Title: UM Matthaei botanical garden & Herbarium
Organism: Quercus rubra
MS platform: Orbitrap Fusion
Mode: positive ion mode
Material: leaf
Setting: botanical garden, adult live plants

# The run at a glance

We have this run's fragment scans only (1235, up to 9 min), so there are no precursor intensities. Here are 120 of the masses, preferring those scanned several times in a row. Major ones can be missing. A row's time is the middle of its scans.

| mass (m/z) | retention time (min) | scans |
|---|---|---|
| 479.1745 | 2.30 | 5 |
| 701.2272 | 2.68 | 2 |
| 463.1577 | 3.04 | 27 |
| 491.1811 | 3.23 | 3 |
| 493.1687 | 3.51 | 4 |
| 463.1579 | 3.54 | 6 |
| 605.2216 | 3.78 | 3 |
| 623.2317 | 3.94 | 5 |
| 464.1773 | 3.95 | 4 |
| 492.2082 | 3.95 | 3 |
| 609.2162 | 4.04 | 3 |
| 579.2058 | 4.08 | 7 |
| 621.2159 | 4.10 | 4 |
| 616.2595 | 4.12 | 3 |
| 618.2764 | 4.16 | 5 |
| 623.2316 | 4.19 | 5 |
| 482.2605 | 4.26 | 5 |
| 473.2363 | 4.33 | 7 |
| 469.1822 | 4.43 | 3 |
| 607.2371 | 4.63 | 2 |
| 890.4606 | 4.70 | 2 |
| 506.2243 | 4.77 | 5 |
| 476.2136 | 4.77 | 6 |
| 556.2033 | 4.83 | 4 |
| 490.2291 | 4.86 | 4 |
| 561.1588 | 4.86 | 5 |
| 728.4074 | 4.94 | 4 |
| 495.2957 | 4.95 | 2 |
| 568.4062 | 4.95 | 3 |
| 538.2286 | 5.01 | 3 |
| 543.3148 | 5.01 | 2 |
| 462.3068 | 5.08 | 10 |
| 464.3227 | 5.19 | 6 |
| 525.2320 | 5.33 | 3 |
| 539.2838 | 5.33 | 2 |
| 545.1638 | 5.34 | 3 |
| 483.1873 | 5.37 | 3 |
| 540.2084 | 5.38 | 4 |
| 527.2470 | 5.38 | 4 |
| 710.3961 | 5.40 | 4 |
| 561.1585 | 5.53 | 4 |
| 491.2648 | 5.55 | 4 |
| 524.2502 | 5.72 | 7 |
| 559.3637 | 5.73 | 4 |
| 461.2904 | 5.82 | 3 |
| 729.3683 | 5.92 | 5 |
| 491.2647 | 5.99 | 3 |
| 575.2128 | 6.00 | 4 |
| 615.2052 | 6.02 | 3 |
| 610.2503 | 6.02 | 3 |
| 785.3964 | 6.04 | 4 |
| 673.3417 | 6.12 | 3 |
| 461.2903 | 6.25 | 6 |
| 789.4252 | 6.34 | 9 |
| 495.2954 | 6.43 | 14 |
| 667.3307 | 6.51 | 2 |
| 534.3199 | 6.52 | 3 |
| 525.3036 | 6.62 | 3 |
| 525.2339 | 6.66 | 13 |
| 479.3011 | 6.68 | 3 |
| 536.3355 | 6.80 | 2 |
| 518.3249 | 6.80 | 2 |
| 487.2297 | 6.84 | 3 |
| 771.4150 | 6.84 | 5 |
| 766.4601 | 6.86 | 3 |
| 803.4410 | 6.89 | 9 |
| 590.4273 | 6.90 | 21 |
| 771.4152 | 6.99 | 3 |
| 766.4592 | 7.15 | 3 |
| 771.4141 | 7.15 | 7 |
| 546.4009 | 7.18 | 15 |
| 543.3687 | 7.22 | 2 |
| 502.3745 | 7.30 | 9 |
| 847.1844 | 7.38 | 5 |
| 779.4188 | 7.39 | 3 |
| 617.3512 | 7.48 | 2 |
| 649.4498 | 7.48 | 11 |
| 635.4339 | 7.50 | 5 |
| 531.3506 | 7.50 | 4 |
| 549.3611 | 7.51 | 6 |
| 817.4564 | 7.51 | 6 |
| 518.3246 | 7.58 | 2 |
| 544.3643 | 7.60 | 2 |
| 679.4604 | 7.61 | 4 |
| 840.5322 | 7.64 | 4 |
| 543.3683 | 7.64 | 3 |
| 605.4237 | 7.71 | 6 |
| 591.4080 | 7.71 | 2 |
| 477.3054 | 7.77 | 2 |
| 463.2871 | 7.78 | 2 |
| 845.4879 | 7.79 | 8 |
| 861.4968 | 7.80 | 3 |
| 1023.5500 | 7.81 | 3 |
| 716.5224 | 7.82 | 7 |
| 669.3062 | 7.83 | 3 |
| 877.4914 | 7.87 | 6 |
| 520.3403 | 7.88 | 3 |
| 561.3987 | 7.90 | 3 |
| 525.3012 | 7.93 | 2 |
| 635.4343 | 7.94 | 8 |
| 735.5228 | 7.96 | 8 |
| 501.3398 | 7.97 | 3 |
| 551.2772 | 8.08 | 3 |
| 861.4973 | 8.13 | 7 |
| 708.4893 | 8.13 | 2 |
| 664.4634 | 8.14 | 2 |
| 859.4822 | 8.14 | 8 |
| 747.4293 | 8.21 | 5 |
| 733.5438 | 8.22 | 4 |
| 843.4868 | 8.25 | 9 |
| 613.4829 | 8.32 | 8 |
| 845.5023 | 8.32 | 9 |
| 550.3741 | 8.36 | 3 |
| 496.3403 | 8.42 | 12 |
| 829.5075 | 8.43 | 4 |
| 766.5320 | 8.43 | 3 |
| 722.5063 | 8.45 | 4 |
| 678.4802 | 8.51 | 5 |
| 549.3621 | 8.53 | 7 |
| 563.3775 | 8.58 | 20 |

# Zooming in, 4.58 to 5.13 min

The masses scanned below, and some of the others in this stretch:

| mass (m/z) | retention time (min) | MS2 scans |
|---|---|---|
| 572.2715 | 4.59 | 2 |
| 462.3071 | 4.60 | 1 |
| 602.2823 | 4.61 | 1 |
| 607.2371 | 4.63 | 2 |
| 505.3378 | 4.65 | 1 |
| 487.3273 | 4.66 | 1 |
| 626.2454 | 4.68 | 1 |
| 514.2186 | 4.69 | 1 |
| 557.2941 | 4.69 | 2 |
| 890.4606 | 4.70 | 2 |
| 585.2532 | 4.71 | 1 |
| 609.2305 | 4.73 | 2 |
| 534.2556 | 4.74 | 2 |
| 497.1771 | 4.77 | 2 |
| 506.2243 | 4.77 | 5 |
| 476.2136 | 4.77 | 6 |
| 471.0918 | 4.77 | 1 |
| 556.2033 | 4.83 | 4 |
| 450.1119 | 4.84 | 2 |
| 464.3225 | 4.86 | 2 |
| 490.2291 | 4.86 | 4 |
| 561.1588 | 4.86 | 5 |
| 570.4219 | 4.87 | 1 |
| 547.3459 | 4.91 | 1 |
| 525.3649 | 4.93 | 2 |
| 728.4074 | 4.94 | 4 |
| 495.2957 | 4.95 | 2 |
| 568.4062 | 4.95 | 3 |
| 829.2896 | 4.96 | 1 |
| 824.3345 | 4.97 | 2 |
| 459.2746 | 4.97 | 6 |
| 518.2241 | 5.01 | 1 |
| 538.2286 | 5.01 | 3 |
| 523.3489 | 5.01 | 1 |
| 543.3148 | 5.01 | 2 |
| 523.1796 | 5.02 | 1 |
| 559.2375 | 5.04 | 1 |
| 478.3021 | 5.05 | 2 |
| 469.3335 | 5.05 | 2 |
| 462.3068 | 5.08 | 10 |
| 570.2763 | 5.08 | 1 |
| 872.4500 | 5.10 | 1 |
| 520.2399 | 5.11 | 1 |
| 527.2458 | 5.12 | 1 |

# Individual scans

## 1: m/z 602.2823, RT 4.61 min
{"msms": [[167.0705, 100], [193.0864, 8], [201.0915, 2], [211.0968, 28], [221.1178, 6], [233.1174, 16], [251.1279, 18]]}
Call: C28H44NO13+; most likely C28H40O13 as [M+NH4]+. No structure assigned.
Chance of each structure for C28H40O13 [M+NH4]+:
COc1cc(CCCO)cc(OC)c1OC(CO)Cc1cc(OC)c(OC2OC(CO)C(O)C(O)C2O)c(OC)c1, p=14%
COc1cc(CC(COC2OC(CO)C(O)C(O)C2O)Oc2c(OC)cc(CCCO)cc2OC)cc(OC)c1O (in silico), p=5%
COc1cc(CC(CO)C(COC2OC(CO)C(O)C(O)C2O)Cc2cc(OC)c(O)c(OC)c2)cc(OC)c1O, p=3%
other, p=78%
Assigned peaks:
m/z 251.1279 C14H19O4+
m/z 233.1174 C14H17O3+
m/z 221.1178 C13H17O3+
m/z 211.0968 C11H15O4+
m/z 193.0864 C11H13O3+
m/z 167.0705 C9H11O3+

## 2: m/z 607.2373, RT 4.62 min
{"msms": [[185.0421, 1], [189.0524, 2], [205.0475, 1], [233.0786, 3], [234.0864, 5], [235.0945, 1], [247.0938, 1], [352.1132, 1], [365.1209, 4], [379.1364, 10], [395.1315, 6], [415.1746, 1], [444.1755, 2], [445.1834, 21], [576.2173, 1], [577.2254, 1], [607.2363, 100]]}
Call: Comes out with scan 1, and together they fit one molecule, C28H40O13, as [M+NH4]+ there and [M+Na]+ here. Tentatively COc1cc(CCCO)cc(OC)c1OC(CO)Cc1cc(OC)c(OC2OC(CO)C(O)C(O)C2O)c(OC)c1 or a related isomer (C28H40O13, [M+Na]+).
Assigned peaks:
m/z 607.2363 C28H40NaO13+ (precursor)
m/z 577.2254 C27H38NaO12+
m/z 445.1834 C22H30NaO8+
m/z 395.1315 C17H24NaO9+
m/z 379.1364 C17H24NaO8+
m/z 365.1209 C16H22NaO8+
m/z 235.0945 C11H16NaO4+
m/z 234.0864 C11H15NaO4+•
m/z 233.0786 C11H14NaO4+
m/z 189.0524 C9H10NaO3+
m/z 185.0421 C6H10NaO5+

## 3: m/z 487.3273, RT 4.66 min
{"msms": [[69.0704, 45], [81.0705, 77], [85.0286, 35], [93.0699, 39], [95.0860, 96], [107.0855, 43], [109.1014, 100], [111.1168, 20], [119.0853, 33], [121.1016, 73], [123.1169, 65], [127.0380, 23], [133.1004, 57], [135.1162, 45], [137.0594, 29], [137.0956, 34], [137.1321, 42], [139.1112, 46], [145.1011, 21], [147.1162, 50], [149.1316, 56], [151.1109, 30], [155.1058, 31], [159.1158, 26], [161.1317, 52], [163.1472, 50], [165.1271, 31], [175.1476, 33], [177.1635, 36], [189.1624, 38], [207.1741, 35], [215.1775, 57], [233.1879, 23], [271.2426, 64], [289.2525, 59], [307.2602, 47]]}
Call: Ion formula probably C26H47O8+.
Assigned peaks:
m/z 289.2525 C20H33O+
m/z 207.1741 C14H23O+
m/z 177.1635 C13H21+
m/z 175.1476 C13H19+
m/z 165.1271 C11H17O+
m/z 161.1317 C12H17+
m/z 151.1109 C10H15O+
m/z 147.1162 C11H15+
m/z 145.1011 C11H13+
m/z 139.1112 C9H15O+
m/z 137.1321 C10H17+
m/z 137.0956 C9H13O+
m/z 137.0594 C8H9O2+
m/z 135.1162 C10H15+
m/z 133.1004 C10H13+
m/z 123.1169 C9H15+
m/z 121.1016 C9H13+
m/z 119.0853 C9H11+
m/z 111.1168 C8H15+
m/z 109.1014 C8H13+
m/z 107.0855 C8H11+
m/z 95.0860 C7H11+
m/z 93.0699 C7H9+
m/z 85.0286 C4H5O2+
m/z 81.0705 C6H9+
m/z 69.0704 C5H9+

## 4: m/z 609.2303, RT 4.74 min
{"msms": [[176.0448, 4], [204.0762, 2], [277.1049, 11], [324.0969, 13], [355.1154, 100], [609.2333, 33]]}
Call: C31H38NaO11+; most likely C31H38O11 as [M+Na]+. No structure assigned.
Assigned peaks:
m/z 609.2333 C31H38NaO11+ (precursor)
m/z 355.1154 C18H20NaO6+
m/z 324.0969 C17H17NaO5+•
m/z 277.1049 C13H18NaO5+

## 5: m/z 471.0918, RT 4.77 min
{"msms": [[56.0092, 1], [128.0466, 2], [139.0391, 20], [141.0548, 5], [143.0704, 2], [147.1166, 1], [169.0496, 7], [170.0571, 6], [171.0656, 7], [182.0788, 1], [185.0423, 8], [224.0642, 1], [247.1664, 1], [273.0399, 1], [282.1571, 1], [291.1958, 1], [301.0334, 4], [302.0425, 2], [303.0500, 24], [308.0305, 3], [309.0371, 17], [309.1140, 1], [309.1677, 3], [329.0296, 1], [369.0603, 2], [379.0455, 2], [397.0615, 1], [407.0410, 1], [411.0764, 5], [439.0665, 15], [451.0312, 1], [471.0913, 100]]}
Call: Ion formula probably C23H19O11+.
Assigned peaks:
m/z 471.0913 C23H19O11+ (precursor)
m/z 439.0665 C22H15O10+
m/z 407.0410 C21H11O9+
m/z 379.0455 C20H11O8+
m/z 369.0603 C19H13O8+
m/z 329.0296 C16H9O8+
m/z 309.1140 C19H17O4+
m/z 303.0500 C15H11O7+
m/z 301.0334 C15H9O7+
m/z 273.0399 C14H9O6+
m/z 171.0656 C8H11O4+
m/z 170.0571 C8H10O4+•
m/z 169.0496 C8H9O4+
m/z 143.0704 C7H11O3+
m/z 141.0548 C7H9O3+
m/z 139.0391 C7H7O3+

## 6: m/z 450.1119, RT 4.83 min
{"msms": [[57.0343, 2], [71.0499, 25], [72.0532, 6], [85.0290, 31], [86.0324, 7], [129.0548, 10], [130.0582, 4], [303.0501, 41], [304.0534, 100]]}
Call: Precursor loses C6H10O4 to 304.0534. Fragments with one fitting formula: 129.0548 C6H9O3+, 85.0290 C4H5O2+, 71.0499 C4H7O+. No formula scored well. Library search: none.

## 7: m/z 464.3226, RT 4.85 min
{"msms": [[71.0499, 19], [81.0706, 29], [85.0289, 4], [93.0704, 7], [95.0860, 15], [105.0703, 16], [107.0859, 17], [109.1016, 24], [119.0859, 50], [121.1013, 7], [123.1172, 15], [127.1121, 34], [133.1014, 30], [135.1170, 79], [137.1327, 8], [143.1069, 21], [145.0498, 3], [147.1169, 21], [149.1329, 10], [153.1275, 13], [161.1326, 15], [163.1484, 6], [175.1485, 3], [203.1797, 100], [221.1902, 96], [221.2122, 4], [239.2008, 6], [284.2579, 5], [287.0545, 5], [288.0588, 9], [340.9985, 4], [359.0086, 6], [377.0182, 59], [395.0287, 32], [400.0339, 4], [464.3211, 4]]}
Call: C23H46NO8+; most likely C23H42O8 as [M+NH4]+. No structure assigned. A better scan would help confirm this.
Assigned peaks:
m/z 464.3211 C23H46NO8+ (precursor)
m/z 284.2579 C17H34NO2+
m/z 239.2008 C15H27O2+
m/z 221.1902 C15H25O+
m/z 203.1797 C15H23+
m/z 163.1484 C12H19+
m/z 161.1326 C12H17+
m/z 153.1275 C10H17O+
m/z 149.1329 C11H17+
m/z 147.1169 C11H15+
m/z 143.1069 C8H15O2+
m/z 137.1327 C10H17+
m/z 135.1170 C10H15+
m/z 133.1014 C10H13+
m/z 127.1121 C8H15O+
m/z 123.1172 C9H15+
m/z 121.1013 C9H13+
m/z 119.0859 C9H11+
m/z 109.1016 C8H13+
m/z 107.0859 C8H11+
m/z 105.0703 C8H9+
m/z 95.0860 C7H11+
m/z 93.0704 C7H9+
m/z 81.0706 C6H9+
m/z 71.0499 C4H7O+

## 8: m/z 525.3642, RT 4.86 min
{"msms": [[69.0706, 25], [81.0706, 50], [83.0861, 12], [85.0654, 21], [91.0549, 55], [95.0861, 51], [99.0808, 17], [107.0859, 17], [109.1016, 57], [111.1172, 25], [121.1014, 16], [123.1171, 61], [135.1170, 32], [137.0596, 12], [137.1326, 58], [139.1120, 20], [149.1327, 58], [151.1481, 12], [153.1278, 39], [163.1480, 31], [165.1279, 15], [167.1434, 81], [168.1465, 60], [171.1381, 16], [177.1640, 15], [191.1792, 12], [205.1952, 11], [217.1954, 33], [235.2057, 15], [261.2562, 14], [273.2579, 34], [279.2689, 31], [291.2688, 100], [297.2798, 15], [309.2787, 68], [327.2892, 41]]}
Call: C26H53O10+; most likely C26H52O10 as [M+H]+. No structure assigned. A better scan would help confirm this.
Assigned peaks:
m/z 327.2892 C20H39O3+
m/z 297.2798 C19H37O2+
m/z 279.2689 C19H35O+
m/z 273.2579 C20H33+
m/z 235.2057 C16H27O+
m/z 217.1954 C16H25+
m/z 205.1952 C15H25+
m/z 191.1792 C14H23+
m/z 177.1640 C13H21+
m/z 171.1381 C10H19O2+
m/z 167.1434 C11H19O+
m/z 165.1279 C11H17O+
m/z 163.1480 C12H19+
m/z 153.1278 C10H17O+
m/z 151.1481 C11H19+
m/z 149.1327 C11H17+
m/z 139.1120 C9H15O+
m/z 137.1326 C10H17+
m/z 137.0596 C8H9O2+
m/z 135.1170 C10H15+
m/z 123.1171 C9H15+
m/z 121.1014 C9H13+
m/z 111.1172 C8H15+
m/z 109.1016 C8H13+
m/z 107.0859 C8H11+
m/z 99.0808 C6H11O+
m/z 95.0861 C7H11+
m/z 91.0549 C7H7+
m/z 85.0654 C5H9O+
m/z 83.0861 C6H11+
m/z 81.0706 C6H9+
m/z 69.0706 C5H9+

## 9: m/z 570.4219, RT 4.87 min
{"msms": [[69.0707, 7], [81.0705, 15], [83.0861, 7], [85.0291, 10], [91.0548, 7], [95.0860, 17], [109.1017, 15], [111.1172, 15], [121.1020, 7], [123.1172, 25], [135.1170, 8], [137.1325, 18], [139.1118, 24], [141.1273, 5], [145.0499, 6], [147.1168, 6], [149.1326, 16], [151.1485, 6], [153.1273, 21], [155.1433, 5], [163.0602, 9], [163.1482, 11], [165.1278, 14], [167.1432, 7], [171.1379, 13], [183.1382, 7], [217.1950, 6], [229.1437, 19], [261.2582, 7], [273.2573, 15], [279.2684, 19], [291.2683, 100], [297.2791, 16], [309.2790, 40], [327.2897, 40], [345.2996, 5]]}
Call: Fragments with one fitting formula: 167.1432 C11H19O+, 165.1278 C11H17O+, 163.1482 C12H19+, 155.1433 C10H19O+, 151.1485 C11H19+, 149.1326 C11H17+, 147.1168 C11H15+, 139.1118 C9H15O+, 137.1325 C10H17+, 135.1170 C10H15+, 123.1172 C9H15+, 121.1020 C9H13+, 111.1172 C8H15+, 109.1017 C8H13+, 95.0860 C7H11+, 91.0548 C7H7+, 85.0291 C4H5O2+, 83.0861 C6H11+, 81.0705 C6H9+, 69.0707 C5H9+. Tentative formulas, best first: C28H60NO10+, score 0.34. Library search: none.

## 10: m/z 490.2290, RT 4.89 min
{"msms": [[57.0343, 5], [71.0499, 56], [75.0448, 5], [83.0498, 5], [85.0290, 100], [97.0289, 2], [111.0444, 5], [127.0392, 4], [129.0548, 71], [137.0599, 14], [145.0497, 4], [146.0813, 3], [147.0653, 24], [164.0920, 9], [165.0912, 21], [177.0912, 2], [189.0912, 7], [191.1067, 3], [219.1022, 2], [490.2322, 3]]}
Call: Tentatively Eugenol rutinoside, C=CCc1ccc(OC2OC(COC3OC(C)C(O)C(O)C3O)C(O)C(O)C2O)c(OC)c1 or a related isomer (C22H32O11, [M+NH4]+).
Chance of each structure for C22H32O11 [M+NH4]+:
Eugenol rutinoside, C=CCc1ccc(OC2OC(COC3OC(C)C(O)C(O)C3O)C(O)C(O)C2O)c(OC)c1, p=35%
other, p=65%
Assigned peaks:
m/z 490.2322 C22H36NO11+ (precursor)
m/z 189.0912 C12H13O2+
m/z 165.0912 C10H13O2+
m/z 164.0920 C6H14NO4+
m/z 147.0653 C6H11O4+
m/z 145.0497 C6H9O4+
m/z 137.0599 C8H9O2+
m/z 129.0548 C6H9O3+
m/z 111.0444 C6H7O2+
m/z 85.0290 C4H5O2+
m/z 83.0498 C5H7O+
m/z 75.0448 C3H7O2+
m/z 71.0499 C4H7O+
m/z 57.0343 C3H5O+

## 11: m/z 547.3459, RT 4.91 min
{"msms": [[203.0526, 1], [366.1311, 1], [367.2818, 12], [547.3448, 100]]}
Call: Appears at about the same time as scan 8, and together they fit one molecule, C26H52O10, as [M+H]+ there and [M+Na]+ here. The ion is then C26H52NaO10+.
Assigned peaks:
m/z 547.3448 C26H52NaO10+ (precursor)
m/z 367.2818 C20H40NaO4+
m/z 203.0526 C6H12NaO6+

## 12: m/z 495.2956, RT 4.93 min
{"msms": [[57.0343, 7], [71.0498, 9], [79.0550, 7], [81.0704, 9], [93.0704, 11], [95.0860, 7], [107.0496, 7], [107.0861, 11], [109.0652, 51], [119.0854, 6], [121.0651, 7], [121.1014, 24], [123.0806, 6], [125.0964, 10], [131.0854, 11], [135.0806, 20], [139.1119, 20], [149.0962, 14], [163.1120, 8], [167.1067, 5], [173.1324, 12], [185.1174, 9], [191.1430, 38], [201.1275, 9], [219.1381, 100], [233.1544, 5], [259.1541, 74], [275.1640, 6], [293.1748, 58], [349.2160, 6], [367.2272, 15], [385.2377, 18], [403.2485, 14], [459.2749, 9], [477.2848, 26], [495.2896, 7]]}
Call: The ion is C27H43O8+.
Assigned peaks:
m/z 477.2848 C27H41O7+
m/z 459.2749 C27H39O6+
m/z 403.2485 C24H35O5+
m/z 385.2377 C24H33O4+
m/z 367.2272 C24H31O3+
m/z 349.2160 C24H29O2+
m/z 293.1748 C17H25O4+
m/z 275.1640 C17H23O3+
m/z 259.1541 C13H23O5+
m/z 233.1544 C15H21O2+
m/z 219.1381 C14H19O2+
m/z 201.1275 C14H17O+
m/z 191.1430 C13H19O+
m/z 185.1174 C10H17O3+
m/z 173.1324 C13H17+
m/z 167.1067 C10H15O2+
m/z 163.1120 C11H15O+
m/z 149.0962 C10H13O+
m/z 139.1119 C9H15O+
m/z 135.0806 C9H11O+
m/z 131.0854 C10H11+
m/z 125.0964 C8H13O+
m/z 123.0806 C8H11O+
m/z 121.1014 C9H13+
m/z 121.0651 C8H9O+
m/z 119.0854 C9H11+
m/z 109.0652 C7H9O+
m/z 107.0861 C8H11+
m/z 107.0496 C7H7O+
m/z 95.0860 C7H11+
m/z 93.0704 C7H9+
m/z 81.0704 C6H9+
m/z 79.0550 C6H7+
m/z 71.0498 C4H7O+
m/z 57.0343 C3H5O+

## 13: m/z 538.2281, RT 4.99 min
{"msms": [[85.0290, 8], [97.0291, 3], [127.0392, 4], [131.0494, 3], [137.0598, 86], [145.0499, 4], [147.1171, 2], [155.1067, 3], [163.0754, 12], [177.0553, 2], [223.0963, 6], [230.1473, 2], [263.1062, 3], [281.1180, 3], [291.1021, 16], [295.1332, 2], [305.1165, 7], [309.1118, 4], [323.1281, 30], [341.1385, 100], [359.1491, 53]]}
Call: Tentatively Matairesinoside, COc1cc(CC2COC(=O)C2Cc2ccc(OC3OC(CO)C(O)C(O)C3O)c(OC)c2)ccc1O or a related isomer (C26H32O11, [M+NH4]+).
Assigned peaks:
m/z 359.1491 C20H23O6+
m/z 341.1385 C20H21O5+
m/z 291.1021 C19H15O3+
m/z 223.0963 C12H15O4+
m/z 163.0754 C10H11O2+
m/z 137.0598 C8H9O2+
m/z 127.0392 C6H7O3+
m/z 85.0290 C4H5O2+

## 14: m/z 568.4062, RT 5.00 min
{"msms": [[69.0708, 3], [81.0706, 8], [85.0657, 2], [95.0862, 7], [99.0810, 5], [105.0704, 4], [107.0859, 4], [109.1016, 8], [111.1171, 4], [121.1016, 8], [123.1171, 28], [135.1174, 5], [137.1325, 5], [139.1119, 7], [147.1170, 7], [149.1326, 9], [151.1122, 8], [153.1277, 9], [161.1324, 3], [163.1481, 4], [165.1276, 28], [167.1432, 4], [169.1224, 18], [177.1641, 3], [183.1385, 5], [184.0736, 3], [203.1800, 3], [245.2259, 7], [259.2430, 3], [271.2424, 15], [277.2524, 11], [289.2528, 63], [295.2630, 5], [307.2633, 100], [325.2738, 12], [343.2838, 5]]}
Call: Fragments with one fitting formula: 165.1276 C11H17O+, 153.1277 C10H17O+, 151.1122 C10H15O+, 149.1326 C11H17+, 147.1170 C11H15+, 139.1119 C9H15O+, 137.1325 C10H17+, 123.1171 C9H15+, 121.1016 C9H13+, 109.1016 C8H13+, 99.0810 C6H11O+, 95.0862 C7H11+, 81.0706 C6H9+. Tentative formulas, best first: C28H58NO10+, score 0.48. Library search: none.

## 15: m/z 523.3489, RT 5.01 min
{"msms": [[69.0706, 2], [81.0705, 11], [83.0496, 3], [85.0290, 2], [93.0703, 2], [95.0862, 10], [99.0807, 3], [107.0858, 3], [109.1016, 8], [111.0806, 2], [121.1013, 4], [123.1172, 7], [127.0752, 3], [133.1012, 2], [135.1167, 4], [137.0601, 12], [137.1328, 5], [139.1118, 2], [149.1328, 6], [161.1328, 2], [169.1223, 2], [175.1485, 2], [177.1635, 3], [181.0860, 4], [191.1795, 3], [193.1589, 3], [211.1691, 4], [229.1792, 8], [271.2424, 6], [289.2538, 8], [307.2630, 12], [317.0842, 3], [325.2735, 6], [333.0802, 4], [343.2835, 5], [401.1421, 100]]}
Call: Fragments with one fitting formula: 149.1328 C11H17+, 137.1328 C10H17+, 123.1172 C9H15+, 109.1016 C8H13+, 95.0862 C7H11+, 81.0705 C6H9+. No formula scored well. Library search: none.

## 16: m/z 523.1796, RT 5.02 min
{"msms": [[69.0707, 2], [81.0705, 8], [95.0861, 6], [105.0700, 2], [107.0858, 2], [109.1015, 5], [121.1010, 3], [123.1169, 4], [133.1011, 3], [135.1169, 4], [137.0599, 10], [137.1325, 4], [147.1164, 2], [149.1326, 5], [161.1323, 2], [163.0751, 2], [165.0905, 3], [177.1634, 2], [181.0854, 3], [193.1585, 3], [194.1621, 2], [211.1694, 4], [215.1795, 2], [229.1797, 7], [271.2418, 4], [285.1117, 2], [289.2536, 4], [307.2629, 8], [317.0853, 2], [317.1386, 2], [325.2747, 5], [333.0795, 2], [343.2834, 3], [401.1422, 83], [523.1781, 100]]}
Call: Ion formula probably C23H32NaO12+.
Assigned peaks:
m/z 523.1781 C23H32NaO12+ (precursor)
m/z 401.1422 C16H26NaO10+
m/z 229.1797 C13H25O3+
m/z 211.1694 C13H23O2+
m/z 149.1326 C11H17+
m/z 137.1325 C10H17+
m/z 137.0599 C8H9O2+
m/z 135.1169 C10H15+
m/z 123.1169 C9H15+
m/z 109.1015 C8H13+
m/z 95.0861 C7H11+
m/z 81.0705 C6H9+

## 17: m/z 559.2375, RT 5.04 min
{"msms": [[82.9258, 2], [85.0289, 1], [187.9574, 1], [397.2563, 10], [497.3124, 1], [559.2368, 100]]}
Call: The ion is C26H39O13+. A better scan would help confirm this.

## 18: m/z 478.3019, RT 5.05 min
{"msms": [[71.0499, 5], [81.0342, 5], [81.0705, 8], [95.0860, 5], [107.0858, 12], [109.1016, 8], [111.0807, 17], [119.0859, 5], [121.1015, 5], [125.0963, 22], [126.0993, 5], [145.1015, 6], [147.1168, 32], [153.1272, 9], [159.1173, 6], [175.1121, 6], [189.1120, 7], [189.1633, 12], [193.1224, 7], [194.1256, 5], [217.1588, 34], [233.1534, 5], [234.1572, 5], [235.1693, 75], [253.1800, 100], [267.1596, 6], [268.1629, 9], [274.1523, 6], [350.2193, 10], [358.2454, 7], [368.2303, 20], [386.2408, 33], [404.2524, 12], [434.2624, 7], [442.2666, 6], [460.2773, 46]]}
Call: Ion formula probably C23H44NO9+. Another ion of the same compound would help confirm this.
Assigned peaks:
m/z 386.2408 C16H36NO9+
m/z 350.2193 C16H32NO7+
m/z 253.1800 C15H25O3+
m/z 235.1693 C15H23O2+
m/z 233.1534 C15H21O2+
m/z 217.1588 C15H21O+
m/z 193.1224 C12H17O2+
m/z 189.1633 C14H21+
m/z 189.1120 C9H17O4+
m/z 175.1121 C12H15O+
m/z 159.1173 C12H15+
m/z 153.1272 C10H17O+
m/z 147.1168 C11H15+
m/z 145.1015 C11H13+
m/z 125.0963 C8H13O+
m/z 121.1015 C9H13+
m/z 119.0859 C9H11+
m/z 111.0807 C7H11O+
m/z 109.1016 C8H13+
m/z 107.0858 C8H11+
m/z 95.0860 C7H11+
m/z 81.0705 C6H9+
m/z 81.0342 C5H5O+
m/z 71.0499 C4H7O+

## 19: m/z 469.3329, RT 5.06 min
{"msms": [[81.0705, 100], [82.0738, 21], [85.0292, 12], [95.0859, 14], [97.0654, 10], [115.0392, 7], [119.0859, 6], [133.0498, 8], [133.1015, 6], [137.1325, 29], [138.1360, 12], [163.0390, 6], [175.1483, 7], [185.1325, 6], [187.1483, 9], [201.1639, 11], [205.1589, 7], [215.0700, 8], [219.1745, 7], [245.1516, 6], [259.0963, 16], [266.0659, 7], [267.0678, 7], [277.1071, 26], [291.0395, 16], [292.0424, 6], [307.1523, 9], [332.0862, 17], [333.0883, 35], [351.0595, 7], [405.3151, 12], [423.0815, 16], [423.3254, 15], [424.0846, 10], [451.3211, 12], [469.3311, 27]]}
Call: Ion formula probably C30H45O4+. A better scan would help confirm this.
Assigned peaks:
m/z 469.3311 C30H45O4+ (precursor)
m/z 451.3211 C30H43O3+
m/z 423.3254 C29H43O2+
m/z 405.3151 C29H41O+
m/z 259.0963 C15H15O4+
m/z 219.1745 C15H23O+
m/z 215.0700 C13H11O3+
m/z 205.1589 C14H21O+
m/z 201.1639 C15H21+
m/z 187.1483 C14H19+
m/z 185.1325 C14H17+
m/z 175.1483 C13H19+
m/z 163.0390 C9H7O3+
m/z 137.1325 C10H17+
m/z 133.1015 C10H13+
m/z 133.0498 C5H9O4+
m/z 119.0859 C9H11+
m/z 115.0392 C5H7O3+
m/z 97.0654 C6H9O+
m/z 95.0859 C7H11+
m/z 85.0292 C4H5O2+
m/z 81.0705 C6H9+

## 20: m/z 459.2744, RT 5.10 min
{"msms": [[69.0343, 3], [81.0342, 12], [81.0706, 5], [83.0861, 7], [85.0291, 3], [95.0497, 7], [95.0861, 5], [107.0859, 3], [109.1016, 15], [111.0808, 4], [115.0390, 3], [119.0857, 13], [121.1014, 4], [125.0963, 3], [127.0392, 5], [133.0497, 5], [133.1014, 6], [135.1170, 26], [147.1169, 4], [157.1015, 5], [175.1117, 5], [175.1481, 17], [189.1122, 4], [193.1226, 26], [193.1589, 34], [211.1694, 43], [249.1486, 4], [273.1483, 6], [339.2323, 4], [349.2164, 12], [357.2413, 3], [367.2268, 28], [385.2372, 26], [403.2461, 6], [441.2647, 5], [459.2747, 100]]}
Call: The ion is C27H39O6+. A better scan would help confirm this.
Assigned peaks:
m/z 459.2747 C27H39O6+ (precursor)
m/z 441.2647 C27H37O5+
m/z 385.2372 C24H33O4+
m/z 367.2268 C24H31O3+
m/z 357.2413 C23H33O3+
m/z 349.2164 C24H29O2+
m/z 339.2323 C23H31O2+
m/z 273.1483 C17H21O3+
m/z 249.1486 C15H21O3+
m/z 211.1694 C13H23O2+
m/z 193.1589 C13H21O+
m/z 193.1226 C12H17O2+
m/z 189.1122 C9H17O4+
m/z 175.1481 C13H19+
m/z 175.1117 C12H15O+
m/z 157.1015 C12H13+
m/z 147.1169 C11H15+
m/z 135.1170 C10H15+
m/z 133.1014 C10H13+
m/z 133.0497 C5H9O4+
m/z 127.0392 C6H7O3+
m/z 125.0963 C8H13O+
m/z 121.1014 C9H13+
m/z 119.0857 C9H11+
m/z 115.0390 C5H7O3+
m/z 111.0808 C7H11O+
m/z 109.1016 C8H13+
m/z 107.0859 C8H11+
m/z 95.0861 C7H11+
m/z 95.0497 C6H7O+
m/z 85.0291 C4H5O2+
m/z 83.0861 C6H11+
m/z 81.0706 C6H9+
m/z 81.0342 C5H5O+
m/z 69.0343 C4H5O+

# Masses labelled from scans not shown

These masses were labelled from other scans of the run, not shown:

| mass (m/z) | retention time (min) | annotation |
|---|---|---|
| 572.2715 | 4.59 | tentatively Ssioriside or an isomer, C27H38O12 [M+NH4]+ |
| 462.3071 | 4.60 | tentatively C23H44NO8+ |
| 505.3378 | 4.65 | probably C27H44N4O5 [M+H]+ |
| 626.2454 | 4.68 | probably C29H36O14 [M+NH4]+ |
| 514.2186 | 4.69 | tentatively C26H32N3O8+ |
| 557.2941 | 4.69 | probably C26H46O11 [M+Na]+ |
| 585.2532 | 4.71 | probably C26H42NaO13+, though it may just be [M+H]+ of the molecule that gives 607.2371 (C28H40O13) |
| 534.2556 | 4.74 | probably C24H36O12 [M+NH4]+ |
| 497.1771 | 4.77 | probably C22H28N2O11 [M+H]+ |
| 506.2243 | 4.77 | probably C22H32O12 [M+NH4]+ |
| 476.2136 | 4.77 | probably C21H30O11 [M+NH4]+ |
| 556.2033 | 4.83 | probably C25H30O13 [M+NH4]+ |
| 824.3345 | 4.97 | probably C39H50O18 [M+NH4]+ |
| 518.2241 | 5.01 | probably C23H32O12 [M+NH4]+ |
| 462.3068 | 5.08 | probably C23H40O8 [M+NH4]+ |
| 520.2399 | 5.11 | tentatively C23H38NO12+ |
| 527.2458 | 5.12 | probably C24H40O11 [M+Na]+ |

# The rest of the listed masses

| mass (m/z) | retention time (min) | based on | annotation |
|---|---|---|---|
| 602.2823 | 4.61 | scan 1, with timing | probably [M+NH4]+ of the molecule that gives 607.2371 (C28H40O13) |
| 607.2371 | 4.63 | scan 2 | tentatively COc1cc(CCCO)cc(OC)c1OC(CO)Cc1cc(OC)c(OC2OC(CO)C(O)C(O)C2O)c(OC)c1 or an isomer, C28H40O13 [M+Na]+ |
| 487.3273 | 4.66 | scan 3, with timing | tentatively C26H47O8+, though it may just be [M+H-H2O]+ of the molecule that gives 505.3378 (C27H44N4O5) |
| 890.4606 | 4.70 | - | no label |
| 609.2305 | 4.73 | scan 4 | probably C31H38O11 [M+Na]+ |
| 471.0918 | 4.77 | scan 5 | tentatively C23H19O11+ |
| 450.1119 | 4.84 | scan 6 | no label |
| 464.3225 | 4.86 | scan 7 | probably C23H42O8 [M+NH4]+ |
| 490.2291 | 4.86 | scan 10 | tentatively Eugenol rutinoside or an isomer, C22H32O11 [M+NH4]+ |
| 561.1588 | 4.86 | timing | probably [M+Na]+ of the molecule that gives 556.2033 (C25H30O13) |
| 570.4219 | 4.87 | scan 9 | no label |
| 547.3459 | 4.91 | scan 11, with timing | probably [M+Na]+ of the molecule that gives 525.3649 (C26H52O10) |
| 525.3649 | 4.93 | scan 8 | probably C26H52O10 [M+H]+ |
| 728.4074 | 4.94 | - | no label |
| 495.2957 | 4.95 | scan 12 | C27H43O8+ |
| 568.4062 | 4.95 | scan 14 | no label |
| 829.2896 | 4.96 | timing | probably [M+Na]+ of the molecule that gives 824.3345 (C39H50O18) |
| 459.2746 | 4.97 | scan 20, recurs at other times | probably C27H39O6+ (perhaps background, or a peak's tail) |
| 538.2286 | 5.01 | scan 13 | tentatively Matairesinoside or an isomer, C26H32O11 [M+NH4]+ |
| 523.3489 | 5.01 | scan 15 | no label |
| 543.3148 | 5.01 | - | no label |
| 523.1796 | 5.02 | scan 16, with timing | probably [M+Na]+ of the molecule that gives 518.2241 (C23H32O12) |
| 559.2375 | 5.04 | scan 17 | probably C26H39O13+ |
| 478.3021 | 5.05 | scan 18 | tentatively C23H44NO9+ |
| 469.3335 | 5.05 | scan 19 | tentatively C30H45O4+ |
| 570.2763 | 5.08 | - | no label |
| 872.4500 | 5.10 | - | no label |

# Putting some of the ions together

- At 4.63 min, 2 masses probably come from one molecule, tentatively COc1cc(CCCO)cc(OC)c1OC(CO)Cc1cc(OC)c(OC2OC(CO)C(O)C(O)C2O)c(OC)c1 or an isomer (C28H40O13): 607.2371 [M+Na]+ and 602.2823 [M+NH4]+.
- At 4.83 min, 2 masses probably come from one molecule, C25H30O13: 556.2033 [M+NH4]+ and 561.1588 [M+Na]+.
- At 4.93 min, 2 masses probably come from one molecule, C26H52O10: 525.3649 [M+H]+ and 547.3459 [M+Na]+.
- At 4.97 min, 2 masses probably come from one molecule, C39H50O18: 824.3345 [M+NH4]+ and 829.2896 [M+Na]+.
- At 5.01 min, 2 masses probably come from one molecule, C23H32O12: 518.2241 [M+NH4]+ and 523.1796 [M+Na]+.